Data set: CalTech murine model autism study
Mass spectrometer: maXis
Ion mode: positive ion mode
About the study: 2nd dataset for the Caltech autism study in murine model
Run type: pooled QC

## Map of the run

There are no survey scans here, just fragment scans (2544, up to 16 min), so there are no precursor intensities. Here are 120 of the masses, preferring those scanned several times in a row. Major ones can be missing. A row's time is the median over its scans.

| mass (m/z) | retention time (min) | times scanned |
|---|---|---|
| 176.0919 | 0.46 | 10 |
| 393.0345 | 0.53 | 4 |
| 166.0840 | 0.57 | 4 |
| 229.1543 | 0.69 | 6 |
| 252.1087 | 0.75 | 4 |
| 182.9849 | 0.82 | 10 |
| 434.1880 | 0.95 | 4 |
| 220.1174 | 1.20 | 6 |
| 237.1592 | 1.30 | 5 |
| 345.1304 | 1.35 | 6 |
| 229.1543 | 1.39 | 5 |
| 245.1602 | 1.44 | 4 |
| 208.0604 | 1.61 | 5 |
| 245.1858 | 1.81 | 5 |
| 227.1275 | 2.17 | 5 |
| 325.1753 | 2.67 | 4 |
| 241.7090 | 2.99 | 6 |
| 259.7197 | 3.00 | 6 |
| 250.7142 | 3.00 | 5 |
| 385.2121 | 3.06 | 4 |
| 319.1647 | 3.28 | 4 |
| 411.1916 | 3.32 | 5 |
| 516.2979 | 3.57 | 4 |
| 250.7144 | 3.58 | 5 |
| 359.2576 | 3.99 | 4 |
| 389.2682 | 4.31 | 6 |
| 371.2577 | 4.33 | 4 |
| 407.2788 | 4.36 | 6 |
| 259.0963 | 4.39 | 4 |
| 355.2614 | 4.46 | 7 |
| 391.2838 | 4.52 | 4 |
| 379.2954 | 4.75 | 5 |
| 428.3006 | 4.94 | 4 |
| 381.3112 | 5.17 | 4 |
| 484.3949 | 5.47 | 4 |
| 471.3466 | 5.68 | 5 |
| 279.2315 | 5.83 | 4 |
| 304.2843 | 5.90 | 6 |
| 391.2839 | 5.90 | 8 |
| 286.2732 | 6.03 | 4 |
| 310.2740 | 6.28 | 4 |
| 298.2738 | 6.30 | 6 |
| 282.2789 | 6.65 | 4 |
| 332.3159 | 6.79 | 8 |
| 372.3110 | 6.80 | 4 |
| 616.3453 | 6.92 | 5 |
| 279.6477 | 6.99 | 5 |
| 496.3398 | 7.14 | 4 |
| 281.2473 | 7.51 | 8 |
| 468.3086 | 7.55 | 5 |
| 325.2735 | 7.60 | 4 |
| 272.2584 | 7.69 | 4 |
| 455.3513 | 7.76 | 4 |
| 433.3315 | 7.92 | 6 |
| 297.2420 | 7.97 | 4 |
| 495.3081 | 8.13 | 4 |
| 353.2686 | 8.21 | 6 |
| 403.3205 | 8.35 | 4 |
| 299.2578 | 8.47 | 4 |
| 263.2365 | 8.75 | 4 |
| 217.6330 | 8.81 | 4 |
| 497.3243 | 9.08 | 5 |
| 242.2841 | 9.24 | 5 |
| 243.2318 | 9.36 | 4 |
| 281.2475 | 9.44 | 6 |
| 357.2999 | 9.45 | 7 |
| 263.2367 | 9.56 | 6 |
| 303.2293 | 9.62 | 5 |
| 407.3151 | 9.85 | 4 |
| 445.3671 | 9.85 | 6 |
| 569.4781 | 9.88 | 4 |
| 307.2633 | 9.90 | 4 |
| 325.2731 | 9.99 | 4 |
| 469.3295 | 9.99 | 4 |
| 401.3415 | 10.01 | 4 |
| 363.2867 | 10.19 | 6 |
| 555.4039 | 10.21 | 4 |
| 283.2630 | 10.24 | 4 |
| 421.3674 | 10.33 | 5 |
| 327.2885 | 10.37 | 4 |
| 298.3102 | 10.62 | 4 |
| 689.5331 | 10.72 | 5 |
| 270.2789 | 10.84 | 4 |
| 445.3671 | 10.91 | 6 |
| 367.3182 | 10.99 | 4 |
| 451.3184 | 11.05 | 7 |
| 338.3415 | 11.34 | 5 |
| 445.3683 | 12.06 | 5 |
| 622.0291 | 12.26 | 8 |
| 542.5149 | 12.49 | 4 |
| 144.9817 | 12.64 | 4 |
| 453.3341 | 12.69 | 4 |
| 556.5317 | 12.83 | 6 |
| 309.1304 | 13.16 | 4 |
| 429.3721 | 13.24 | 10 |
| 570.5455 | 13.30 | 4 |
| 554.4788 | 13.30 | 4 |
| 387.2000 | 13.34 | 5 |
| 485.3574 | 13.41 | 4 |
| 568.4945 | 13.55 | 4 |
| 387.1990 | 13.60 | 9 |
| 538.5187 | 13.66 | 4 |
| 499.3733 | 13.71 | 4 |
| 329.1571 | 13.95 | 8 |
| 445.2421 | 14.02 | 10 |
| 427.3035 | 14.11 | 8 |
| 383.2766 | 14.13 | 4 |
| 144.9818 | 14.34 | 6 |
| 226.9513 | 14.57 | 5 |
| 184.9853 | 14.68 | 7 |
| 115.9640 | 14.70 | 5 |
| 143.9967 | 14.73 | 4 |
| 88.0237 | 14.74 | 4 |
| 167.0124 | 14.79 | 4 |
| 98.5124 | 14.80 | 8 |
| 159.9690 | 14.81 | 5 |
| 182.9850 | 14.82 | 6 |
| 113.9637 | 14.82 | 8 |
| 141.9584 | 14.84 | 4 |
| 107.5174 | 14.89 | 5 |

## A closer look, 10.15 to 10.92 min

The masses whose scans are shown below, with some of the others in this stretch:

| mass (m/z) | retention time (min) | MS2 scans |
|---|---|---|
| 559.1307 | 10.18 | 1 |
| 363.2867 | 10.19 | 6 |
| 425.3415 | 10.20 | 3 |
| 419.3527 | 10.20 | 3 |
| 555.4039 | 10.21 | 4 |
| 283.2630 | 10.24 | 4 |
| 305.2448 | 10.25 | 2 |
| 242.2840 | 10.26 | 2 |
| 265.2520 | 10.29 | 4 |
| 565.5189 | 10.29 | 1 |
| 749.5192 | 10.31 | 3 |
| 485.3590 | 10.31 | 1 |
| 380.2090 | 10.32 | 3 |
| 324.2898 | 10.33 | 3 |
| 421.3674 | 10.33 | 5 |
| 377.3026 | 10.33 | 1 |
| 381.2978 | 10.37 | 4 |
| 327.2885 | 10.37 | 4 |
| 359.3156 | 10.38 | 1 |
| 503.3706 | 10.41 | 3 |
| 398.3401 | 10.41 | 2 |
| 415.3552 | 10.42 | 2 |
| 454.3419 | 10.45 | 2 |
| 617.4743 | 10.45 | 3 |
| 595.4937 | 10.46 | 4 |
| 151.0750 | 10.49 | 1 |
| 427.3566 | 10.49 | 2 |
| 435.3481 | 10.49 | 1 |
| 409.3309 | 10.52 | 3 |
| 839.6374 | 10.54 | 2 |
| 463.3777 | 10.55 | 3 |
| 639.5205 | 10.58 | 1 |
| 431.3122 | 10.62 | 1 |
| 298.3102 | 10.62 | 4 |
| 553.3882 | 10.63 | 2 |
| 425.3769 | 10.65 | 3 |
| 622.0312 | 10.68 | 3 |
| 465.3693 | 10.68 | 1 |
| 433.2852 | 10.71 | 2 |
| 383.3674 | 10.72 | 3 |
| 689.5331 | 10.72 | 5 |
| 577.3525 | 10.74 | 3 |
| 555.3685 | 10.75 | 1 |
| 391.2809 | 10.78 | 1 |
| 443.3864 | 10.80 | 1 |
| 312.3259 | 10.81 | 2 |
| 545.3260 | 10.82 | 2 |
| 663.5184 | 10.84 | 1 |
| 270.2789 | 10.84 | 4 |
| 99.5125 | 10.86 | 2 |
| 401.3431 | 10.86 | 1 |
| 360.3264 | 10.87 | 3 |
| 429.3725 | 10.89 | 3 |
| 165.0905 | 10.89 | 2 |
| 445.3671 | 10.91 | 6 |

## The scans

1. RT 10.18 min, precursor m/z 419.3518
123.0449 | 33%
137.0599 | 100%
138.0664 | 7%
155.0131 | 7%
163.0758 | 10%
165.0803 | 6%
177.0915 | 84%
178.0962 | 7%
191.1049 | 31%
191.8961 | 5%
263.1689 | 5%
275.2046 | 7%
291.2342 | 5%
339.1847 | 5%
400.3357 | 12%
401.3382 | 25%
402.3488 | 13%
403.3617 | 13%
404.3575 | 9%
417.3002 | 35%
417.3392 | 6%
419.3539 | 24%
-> Best ion formula, uncertain: C27H47O3+. This scan alone may not settle the call.
Assigned peaks: 123.0449 C7H7O2+ | 137.0599 C8H9O2+ | 163.0758 C10H11O2+ | 177.0915 C11H13O2+ | 402.3488 C27H46O2+• | 419.3539 precursor

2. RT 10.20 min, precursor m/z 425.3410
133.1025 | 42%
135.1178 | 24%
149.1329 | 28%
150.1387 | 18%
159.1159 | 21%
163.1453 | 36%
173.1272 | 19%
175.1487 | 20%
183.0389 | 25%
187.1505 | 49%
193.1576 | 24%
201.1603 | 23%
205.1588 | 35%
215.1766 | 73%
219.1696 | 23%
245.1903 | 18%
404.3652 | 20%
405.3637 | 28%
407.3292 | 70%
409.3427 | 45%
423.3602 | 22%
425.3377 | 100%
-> Mass differences fit H2O to 407.3292. Small ions: 159.1159 C12H15+, 149.1329 C11H17+.

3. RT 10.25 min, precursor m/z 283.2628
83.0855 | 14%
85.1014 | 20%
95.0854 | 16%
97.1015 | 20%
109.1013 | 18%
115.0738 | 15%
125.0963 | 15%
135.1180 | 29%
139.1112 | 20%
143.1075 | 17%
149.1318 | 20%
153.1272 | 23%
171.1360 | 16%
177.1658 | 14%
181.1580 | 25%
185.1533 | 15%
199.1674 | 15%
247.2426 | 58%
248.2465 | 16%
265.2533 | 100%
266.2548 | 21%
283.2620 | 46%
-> Composition C18H35O2+; not identified further.
Assigned peaks: 83.0855 C6H11+ | 85.1014 C6H13+ loss of C12H22O2 | 95.0854 C7H11+ loss of C11H24O2 | 97.1015 C7H13+ loss of C11H22O2 | 109.1013 C8H13+ loss of C10H22O2 | 125.0963 C8H13O+ loss of C10H22O | 139.1112 C9H15O+ loss of C9H20O | 149.1318 C11H17+ | 153.1272 C10H17O+ loss of C8H18O | 181.1580 C12H21O+ loss of C6H14O | 185.1533 C11H21O2+ loss of C7H14 | 247.2426 C18H31+ loss of 2 H2O | 265.2533 C18H33O+ loss of H2O | 283.2620 precursor

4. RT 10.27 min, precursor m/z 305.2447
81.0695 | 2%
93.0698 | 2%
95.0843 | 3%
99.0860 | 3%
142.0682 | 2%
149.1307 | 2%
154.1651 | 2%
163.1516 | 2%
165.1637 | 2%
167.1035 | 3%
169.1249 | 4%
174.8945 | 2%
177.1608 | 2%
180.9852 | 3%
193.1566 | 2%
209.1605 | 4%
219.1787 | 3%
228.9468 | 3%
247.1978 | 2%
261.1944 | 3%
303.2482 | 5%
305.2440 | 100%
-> Best ion formula, uncertain: C18H34NaO2+.

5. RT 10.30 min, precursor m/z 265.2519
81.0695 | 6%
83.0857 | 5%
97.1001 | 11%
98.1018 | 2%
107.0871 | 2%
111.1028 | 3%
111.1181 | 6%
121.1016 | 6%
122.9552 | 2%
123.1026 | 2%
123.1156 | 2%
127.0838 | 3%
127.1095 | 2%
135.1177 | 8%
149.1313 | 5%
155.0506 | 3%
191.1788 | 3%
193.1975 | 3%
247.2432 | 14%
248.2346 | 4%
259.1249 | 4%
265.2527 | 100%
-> Composition C18H33O+; not identified further.

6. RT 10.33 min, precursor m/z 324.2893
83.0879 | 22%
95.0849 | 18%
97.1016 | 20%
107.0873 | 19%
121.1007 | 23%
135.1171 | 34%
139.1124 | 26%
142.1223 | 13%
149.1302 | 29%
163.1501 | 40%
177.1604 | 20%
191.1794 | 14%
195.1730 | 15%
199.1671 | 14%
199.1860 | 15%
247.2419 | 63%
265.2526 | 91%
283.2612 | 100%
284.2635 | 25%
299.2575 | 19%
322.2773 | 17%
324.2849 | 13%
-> Best ion formula, uncertain: C20H38NO2+. This scan alone may not settle the call.

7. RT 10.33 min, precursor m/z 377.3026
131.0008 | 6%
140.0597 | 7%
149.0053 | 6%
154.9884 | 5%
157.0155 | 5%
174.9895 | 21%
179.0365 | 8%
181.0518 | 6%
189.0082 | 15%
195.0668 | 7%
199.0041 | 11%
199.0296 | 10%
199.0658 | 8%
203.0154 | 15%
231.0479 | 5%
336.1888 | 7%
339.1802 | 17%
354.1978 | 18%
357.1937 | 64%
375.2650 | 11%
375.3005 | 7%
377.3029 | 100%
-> Best ion formula, uncertain: C24H41O3+. This scan alone may not settle the call. Some main peaks are unassigned, so the spectrum may be mixed.

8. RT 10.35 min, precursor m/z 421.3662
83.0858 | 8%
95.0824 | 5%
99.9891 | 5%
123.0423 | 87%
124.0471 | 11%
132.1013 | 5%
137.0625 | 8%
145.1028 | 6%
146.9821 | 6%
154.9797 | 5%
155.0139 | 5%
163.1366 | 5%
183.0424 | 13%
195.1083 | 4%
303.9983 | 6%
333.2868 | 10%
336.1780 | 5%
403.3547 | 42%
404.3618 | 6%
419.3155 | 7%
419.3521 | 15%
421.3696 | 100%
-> Best ion formula, uncertain: C27H49O3+.

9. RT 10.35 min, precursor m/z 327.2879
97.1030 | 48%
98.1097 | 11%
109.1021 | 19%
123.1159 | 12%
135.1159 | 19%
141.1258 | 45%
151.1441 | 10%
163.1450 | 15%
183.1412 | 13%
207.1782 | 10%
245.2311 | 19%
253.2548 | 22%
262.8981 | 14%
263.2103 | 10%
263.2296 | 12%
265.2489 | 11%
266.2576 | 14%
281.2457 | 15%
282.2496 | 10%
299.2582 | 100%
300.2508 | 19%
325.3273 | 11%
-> Best ion formula, uncertain: C20H39O3+. This scan alone may not settle the call. Some main peaks are unassigned, so the spectrum may be mixed.

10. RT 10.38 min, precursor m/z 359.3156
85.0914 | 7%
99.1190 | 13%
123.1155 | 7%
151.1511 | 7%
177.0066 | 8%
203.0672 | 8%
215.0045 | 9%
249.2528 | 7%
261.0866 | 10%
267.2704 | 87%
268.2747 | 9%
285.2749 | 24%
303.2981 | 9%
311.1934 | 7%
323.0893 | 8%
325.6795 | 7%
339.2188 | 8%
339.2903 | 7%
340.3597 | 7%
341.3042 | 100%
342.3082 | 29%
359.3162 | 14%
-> Tentatively the lipid MG 18:0 (C21H42O4, [M+H]+).

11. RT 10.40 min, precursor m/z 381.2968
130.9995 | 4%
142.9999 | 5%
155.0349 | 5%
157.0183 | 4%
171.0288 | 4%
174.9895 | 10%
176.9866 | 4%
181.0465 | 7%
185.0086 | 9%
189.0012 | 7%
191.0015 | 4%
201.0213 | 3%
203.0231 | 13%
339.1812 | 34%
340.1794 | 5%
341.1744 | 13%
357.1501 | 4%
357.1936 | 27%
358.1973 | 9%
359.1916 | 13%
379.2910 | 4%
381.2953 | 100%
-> Comes out with scan 10, and together they fit one molecule, C21H42O4, as [M+H]+ there and [M+Na]+ here. That would make the ion C21H42NaO4+.

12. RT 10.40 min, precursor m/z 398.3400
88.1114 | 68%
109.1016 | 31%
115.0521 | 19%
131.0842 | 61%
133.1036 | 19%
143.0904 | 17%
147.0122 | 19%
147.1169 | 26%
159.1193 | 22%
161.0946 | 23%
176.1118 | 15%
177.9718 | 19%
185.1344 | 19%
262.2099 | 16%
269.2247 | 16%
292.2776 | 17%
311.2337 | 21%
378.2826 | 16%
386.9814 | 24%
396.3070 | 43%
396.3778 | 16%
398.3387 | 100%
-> Small ions: 147.1169 C11H15+, 109.1016 C8H13+, 88.1114 C5H14N+.

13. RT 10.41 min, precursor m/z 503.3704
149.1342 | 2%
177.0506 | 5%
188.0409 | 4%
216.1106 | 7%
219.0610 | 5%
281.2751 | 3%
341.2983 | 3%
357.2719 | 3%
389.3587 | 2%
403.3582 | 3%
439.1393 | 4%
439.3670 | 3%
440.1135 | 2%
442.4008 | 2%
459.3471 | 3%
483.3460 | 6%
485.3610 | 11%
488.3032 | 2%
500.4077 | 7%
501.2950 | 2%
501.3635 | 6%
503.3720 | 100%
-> Mass differences fit H2O to 485.3610.

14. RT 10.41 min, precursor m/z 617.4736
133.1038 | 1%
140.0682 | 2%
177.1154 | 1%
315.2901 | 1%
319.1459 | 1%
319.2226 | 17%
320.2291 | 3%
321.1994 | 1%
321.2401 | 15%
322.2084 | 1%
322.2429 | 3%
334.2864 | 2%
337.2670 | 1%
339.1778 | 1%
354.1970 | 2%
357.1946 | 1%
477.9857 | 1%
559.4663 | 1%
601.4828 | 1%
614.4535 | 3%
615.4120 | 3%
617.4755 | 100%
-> Best ion formula, uncertain: C36H66NaO6+.
Assigned peaks: 315.2901 C19H39O3+ | 319.2226 C18H32NaO3+ | 321.2401 C18H34NaO3+ | 334.2864 C22H38O2+• | 339.1778 C16H28NaO6+ | 559.4663 C34H64NaO4+ loss of C2H2O2 | 617.4755 precursor

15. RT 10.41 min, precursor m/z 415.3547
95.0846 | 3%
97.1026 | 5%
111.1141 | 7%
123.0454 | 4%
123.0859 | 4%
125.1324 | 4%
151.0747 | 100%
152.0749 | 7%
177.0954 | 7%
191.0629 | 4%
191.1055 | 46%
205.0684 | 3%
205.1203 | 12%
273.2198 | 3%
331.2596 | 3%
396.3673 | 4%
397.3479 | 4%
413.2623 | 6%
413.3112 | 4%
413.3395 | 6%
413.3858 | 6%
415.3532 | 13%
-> Ion C28H47O2+, likely [M+H]+ of C28H46O2; structure open. This scan alone may not settle the call.
Structure candidates for C28H46O2 [M+H]+, most likely first: CC(=CCCC1(C)CCc2cc(O)c(C)c(C)c2O1)CCCC(C)CCCC(C)C 10% | CC(C)=CCCC(C)CCCC(C)CCCC1(C)CCc2cc(O)c(C)c(C)c2O1 9% | CC(C)=CCCC(C)CCCC(C)CCCC1(C)CCc2c(C)c(O)cc(C)c2O1 8% | CC(=CCCC(C)CCCC1(C)CCc2cc(O)c(C)c(C)c2O1)CCCC(C)C 8% | CC(=CCCC(C)CCCC1(C)CCc2c(C)c(O)cc(C)c2O1)CCCC(C)C 7% | not listed 58%
Assigned peaks: 125.1324 C9H17+ | 151.0747 C9H11O2+ | 191.1055 C12H15O2+ | 415.3532 precursor

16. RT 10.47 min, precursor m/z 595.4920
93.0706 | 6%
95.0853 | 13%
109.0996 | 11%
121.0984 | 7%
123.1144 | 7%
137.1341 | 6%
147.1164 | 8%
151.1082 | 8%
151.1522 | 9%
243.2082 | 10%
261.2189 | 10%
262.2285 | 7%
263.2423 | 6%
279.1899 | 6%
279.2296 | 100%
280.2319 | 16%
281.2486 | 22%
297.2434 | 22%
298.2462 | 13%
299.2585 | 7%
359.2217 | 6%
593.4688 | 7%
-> Composition C36H67O6+; not identified further. This scan alone may not settle the call.

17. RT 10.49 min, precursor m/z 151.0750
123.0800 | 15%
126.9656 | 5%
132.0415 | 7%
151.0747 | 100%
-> Ion C9H11O2+, likely [M+H]+ of C9H10O2; structure open.
Structure candidates for C9H10O2 [M+H]+, most likely first: 5-ethylidene-4-prop-2-enylideneoxolan-3-one, C=CC=C1C(=O)COC1=CC 10% | not listed 90%
Assigned peaks: 123.0800 C8H11O+ loss of CO | 151.0747 precursor

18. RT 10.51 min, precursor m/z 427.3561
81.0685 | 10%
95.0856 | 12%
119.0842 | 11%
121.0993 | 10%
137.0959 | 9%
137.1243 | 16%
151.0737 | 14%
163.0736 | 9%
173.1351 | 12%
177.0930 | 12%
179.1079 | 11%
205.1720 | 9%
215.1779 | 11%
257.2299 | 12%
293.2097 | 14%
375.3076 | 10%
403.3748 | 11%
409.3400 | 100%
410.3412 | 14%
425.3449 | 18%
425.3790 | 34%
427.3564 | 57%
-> Best ion formula, uncertain: C29H47O2+.

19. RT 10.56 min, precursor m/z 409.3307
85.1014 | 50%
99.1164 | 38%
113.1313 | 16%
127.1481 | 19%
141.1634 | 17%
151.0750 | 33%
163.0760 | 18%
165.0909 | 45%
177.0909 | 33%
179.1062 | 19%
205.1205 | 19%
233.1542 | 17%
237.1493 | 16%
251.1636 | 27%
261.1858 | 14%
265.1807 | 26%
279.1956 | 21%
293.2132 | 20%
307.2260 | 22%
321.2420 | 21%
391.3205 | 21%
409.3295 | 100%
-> Best ion formula, uncertain: C25H45O4+. This scan alone may not settle the call.
Assigned peaks: 85.1014 C6H13+ | 99.1164 C7H15+ | 127.1481 C9H19+ | 141.1634 C10H21+ | 151.0750 C9H11O2+ | 163.0760 C10H11O2+ | 165.0909 C10H13O2+ | 177.0909 C11H13O2+ | 179.1062 C11H15O2+ | 237.1493 C14H21O3+ loss of C11H24O | 251.1636 C15H23O3+ loss of C10H22O | 265.1807 C16H25O3+ loss of C9H20O | 279.1956 C17H27O3+ loss of C8H18O | 307.2260 C19H31O3+ loss of C6H14O | 321.2420 C20H33O3+ loss of C5H12O | 391.3205 C25H43O3+ loss of H2O

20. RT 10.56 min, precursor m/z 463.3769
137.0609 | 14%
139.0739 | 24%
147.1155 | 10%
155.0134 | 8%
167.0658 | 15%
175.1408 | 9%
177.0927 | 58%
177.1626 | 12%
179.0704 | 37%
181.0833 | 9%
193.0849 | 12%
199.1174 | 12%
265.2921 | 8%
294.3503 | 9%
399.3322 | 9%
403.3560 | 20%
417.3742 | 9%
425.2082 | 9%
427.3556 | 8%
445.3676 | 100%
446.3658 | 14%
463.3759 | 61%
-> Composition C29H51O4+; not identified further.
Structure candidates for C29H50O4 [M+H]+, most likely first: Alpha-Tocospiro A, CC(=O)C1(O)C(C)=C(C)C(=O)C12CCC(C)(CCCC(C)CCCC(C)CCCC(C)C)O2 15% | CC(=O)C12OC(C)(CCCC(C)CCCC(C)CCCC(C)C)CCC1(O)C(=O)C(C)=C2C 4% | not listed 81%
Assigned peaks: 177.1626 C13H21+ | 179.0704 C10H11O3+ | 193.0849 C11H13O3+ | 403.3560 C27H47O2+ loss of C2H4O2 | 417.3742 C28H49O2+ loss of CH2O2 | 427.3556 C29H47O2+ loss of 2 H2O | 445.3676 C29H49O3+ loss of H2O | 463.3759 precursor

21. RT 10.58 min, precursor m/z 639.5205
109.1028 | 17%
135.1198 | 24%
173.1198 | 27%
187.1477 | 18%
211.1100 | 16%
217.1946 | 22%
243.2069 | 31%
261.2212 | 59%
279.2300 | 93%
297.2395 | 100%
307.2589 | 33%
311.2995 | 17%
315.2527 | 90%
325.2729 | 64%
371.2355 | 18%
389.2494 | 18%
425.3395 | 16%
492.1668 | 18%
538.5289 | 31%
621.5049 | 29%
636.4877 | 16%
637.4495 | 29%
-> Not annotated.

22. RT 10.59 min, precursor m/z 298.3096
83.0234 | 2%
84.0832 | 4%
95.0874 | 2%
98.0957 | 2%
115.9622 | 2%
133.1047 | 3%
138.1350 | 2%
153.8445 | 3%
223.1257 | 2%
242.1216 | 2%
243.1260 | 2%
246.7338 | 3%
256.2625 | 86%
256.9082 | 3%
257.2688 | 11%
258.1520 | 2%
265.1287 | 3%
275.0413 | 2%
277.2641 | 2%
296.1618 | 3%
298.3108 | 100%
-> Ion C19H40NO+, likely [M+H]+ of C19H39NO; structure open.
Assigned peaks: 256.2625 C16H34NO+ loss of C3H6 | 298.3108 precursor

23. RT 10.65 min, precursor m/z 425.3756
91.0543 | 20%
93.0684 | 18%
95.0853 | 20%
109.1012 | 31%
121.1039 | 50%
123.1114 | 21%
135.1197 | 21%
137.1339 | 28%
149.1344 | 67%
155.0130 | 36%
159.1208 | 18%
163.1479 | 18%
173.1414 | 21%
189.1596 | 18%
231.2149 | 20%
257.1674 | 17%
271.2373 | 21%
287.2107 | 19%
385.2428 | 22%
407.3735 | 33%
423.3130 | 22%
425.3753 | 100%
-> Composition C30H49O+; not identified further. This scan alone may not settle the call. Some main peaks are unassigned, so the spectrum may be mixed.

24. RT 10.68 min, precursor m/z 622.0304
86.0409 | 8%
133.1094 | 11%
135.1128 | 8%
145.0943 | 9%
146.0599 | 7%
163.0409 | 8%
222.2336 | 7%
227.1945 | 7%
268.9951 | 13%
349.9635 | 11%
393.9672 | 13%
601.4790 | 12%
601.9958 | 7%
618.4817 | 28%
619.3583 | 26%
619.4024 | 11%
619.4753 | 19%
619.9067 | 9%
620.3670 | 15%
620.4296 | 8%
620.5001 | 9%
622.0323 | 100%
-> Small ions: 135.1128 C5H15N2O2+.

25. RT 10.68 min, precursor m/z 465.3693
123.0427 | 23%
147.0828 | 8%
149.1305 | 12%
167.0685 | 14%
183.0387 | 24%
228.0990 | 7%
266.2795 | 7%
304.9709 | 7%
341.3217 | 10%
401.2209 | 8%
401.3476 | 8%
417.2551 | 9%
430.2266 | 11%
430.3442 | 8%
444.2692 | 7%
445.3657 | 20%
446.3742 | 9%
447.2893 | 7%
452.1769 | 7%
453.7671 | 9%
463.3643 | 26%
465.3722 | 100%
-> Best ion formula, uncertain: C30H50NaO2+. Another ion of the same compound would help confirm this.

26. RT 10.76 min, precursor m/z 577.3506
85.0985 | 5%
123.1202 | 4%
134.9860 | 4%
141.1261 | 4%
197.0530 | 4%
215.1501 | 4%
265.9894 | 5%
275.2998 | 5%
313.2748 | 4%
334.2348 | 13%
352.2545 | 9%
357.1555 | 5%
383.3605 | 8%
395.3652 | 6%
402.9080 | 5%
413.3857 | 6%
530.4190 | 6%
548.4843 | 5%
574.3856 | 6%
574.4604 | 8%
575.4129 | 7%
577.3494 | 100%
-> Best ion formula, uncertain: C34H50NaO6+. Another ion of the same compound would help confirm this.

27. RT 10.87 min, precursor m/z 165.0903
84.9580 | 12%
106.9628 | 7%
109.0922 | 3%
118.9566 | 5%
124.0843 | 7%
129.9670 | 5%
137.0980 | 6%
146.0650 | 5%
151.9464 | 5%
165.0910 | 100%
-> Best ion formula, uncertain: C10H13O2+. This scan alone may not settle the call.

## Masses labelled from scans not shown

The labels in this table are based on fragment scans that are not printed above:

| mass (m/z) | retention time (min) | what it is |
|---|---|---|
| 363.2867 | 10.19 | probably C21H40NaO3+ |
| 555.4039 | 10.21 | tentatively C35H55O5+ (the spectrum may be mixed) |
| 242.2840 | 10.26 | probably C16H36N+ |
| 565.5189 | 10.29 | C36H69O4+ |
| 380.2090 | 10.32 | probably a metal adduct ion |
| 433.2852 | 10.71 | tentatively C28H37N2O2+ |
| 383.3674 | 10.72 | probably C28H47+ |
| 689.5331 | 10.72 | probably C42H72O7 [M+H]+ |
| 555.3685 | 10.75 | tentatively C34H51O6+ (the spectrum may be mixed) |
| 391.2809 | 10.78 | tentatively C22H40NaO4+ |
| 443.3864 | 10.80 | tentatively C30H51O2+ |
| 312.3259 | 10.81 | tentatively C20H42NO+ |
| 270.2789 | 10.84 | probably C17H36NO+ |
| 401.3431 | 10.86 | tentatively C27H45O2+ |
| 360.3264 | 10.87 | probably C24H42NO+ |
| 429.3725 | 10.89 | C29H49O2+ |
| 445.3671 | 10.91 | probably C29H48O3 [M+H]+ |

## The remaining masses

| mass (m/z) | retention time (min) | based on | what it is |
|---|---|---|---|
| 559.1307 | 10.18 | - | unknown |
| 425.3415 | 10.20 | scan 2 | unknown |
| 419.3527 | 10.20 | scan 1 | tentatively C27H47O3+ |
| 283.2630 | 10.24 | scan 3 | C18H35O2+ |
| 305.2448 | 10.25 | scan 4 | tentatively C18H34NaO2+ |
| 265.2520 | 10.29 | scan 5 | probably C18H33O+ |
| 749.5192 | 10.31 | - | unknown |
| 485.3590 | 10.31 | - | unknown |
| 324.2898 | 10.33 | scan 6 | tentatively C20H38NO2+ |
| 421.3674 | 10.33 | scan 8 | tentatively C27H49O3+ |
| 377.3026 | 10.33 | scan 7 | tentatively C24H41O3+ (the spectrum may be mixed) |
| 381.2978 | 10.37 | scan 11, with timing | probably [M+Na]+ of the molecule that gives 359.3156 (tentatively MG 18:0) |
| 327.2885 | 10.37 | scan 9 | tentatively C20H39O3+ (the spectrum may be mixed) |
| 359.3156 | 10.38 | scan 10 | tentatively MG 18:0, C21H42O4 [M+H]+ |
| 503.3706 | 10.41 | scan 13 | unknown |
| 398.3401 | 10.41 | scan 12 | unknown |
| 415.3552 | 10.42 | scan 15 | probably C28H46O2 [M+H]+ |
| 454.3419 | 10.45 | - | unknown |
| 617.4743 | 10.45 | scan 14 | tentatively C36H66NaO6+ |
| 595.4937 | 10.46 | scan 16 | probably C36H67O6+ |
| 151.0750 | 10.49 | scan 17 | probably C9H10O2 [M+H]+ |
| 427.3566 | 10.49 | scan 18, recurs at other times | tentatively C29H47O2+ (perhaps background, or a peak's tail) |
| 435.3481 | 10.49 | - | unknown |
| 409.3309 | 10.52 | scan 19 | tentatively C25H45O4+ |
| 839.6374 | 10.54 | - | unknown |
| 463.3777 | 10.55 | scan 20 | C29H51O4+ |
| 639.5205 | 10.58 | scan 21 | unknown |
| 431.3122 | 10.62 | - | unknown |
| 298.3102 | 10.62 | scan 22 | probably C19H39NO [M+H]+ |
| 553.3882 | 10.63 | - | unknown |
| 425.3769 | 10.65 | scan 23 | probably C30H49O+ (the spectrum may be mixed) |
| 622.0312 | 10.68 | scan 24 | unknown |
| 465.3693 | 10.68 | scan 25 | tentatively C30H50NaO2+ |
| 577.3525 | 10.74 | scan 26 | tentatively C34H50NaO6+ |
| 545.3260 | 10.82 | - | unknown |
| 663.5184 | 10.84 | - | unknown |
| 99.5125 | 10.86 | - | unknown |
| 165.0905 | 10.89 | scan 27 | tentatively C10H13O2+ |

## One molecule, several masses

- At 10.38 min, 2 masses probably come from one molecule, tentatively MG 18:0 (C21H42O4): 359.3156 [M+H]+ and 381.2978 [M+Na]+.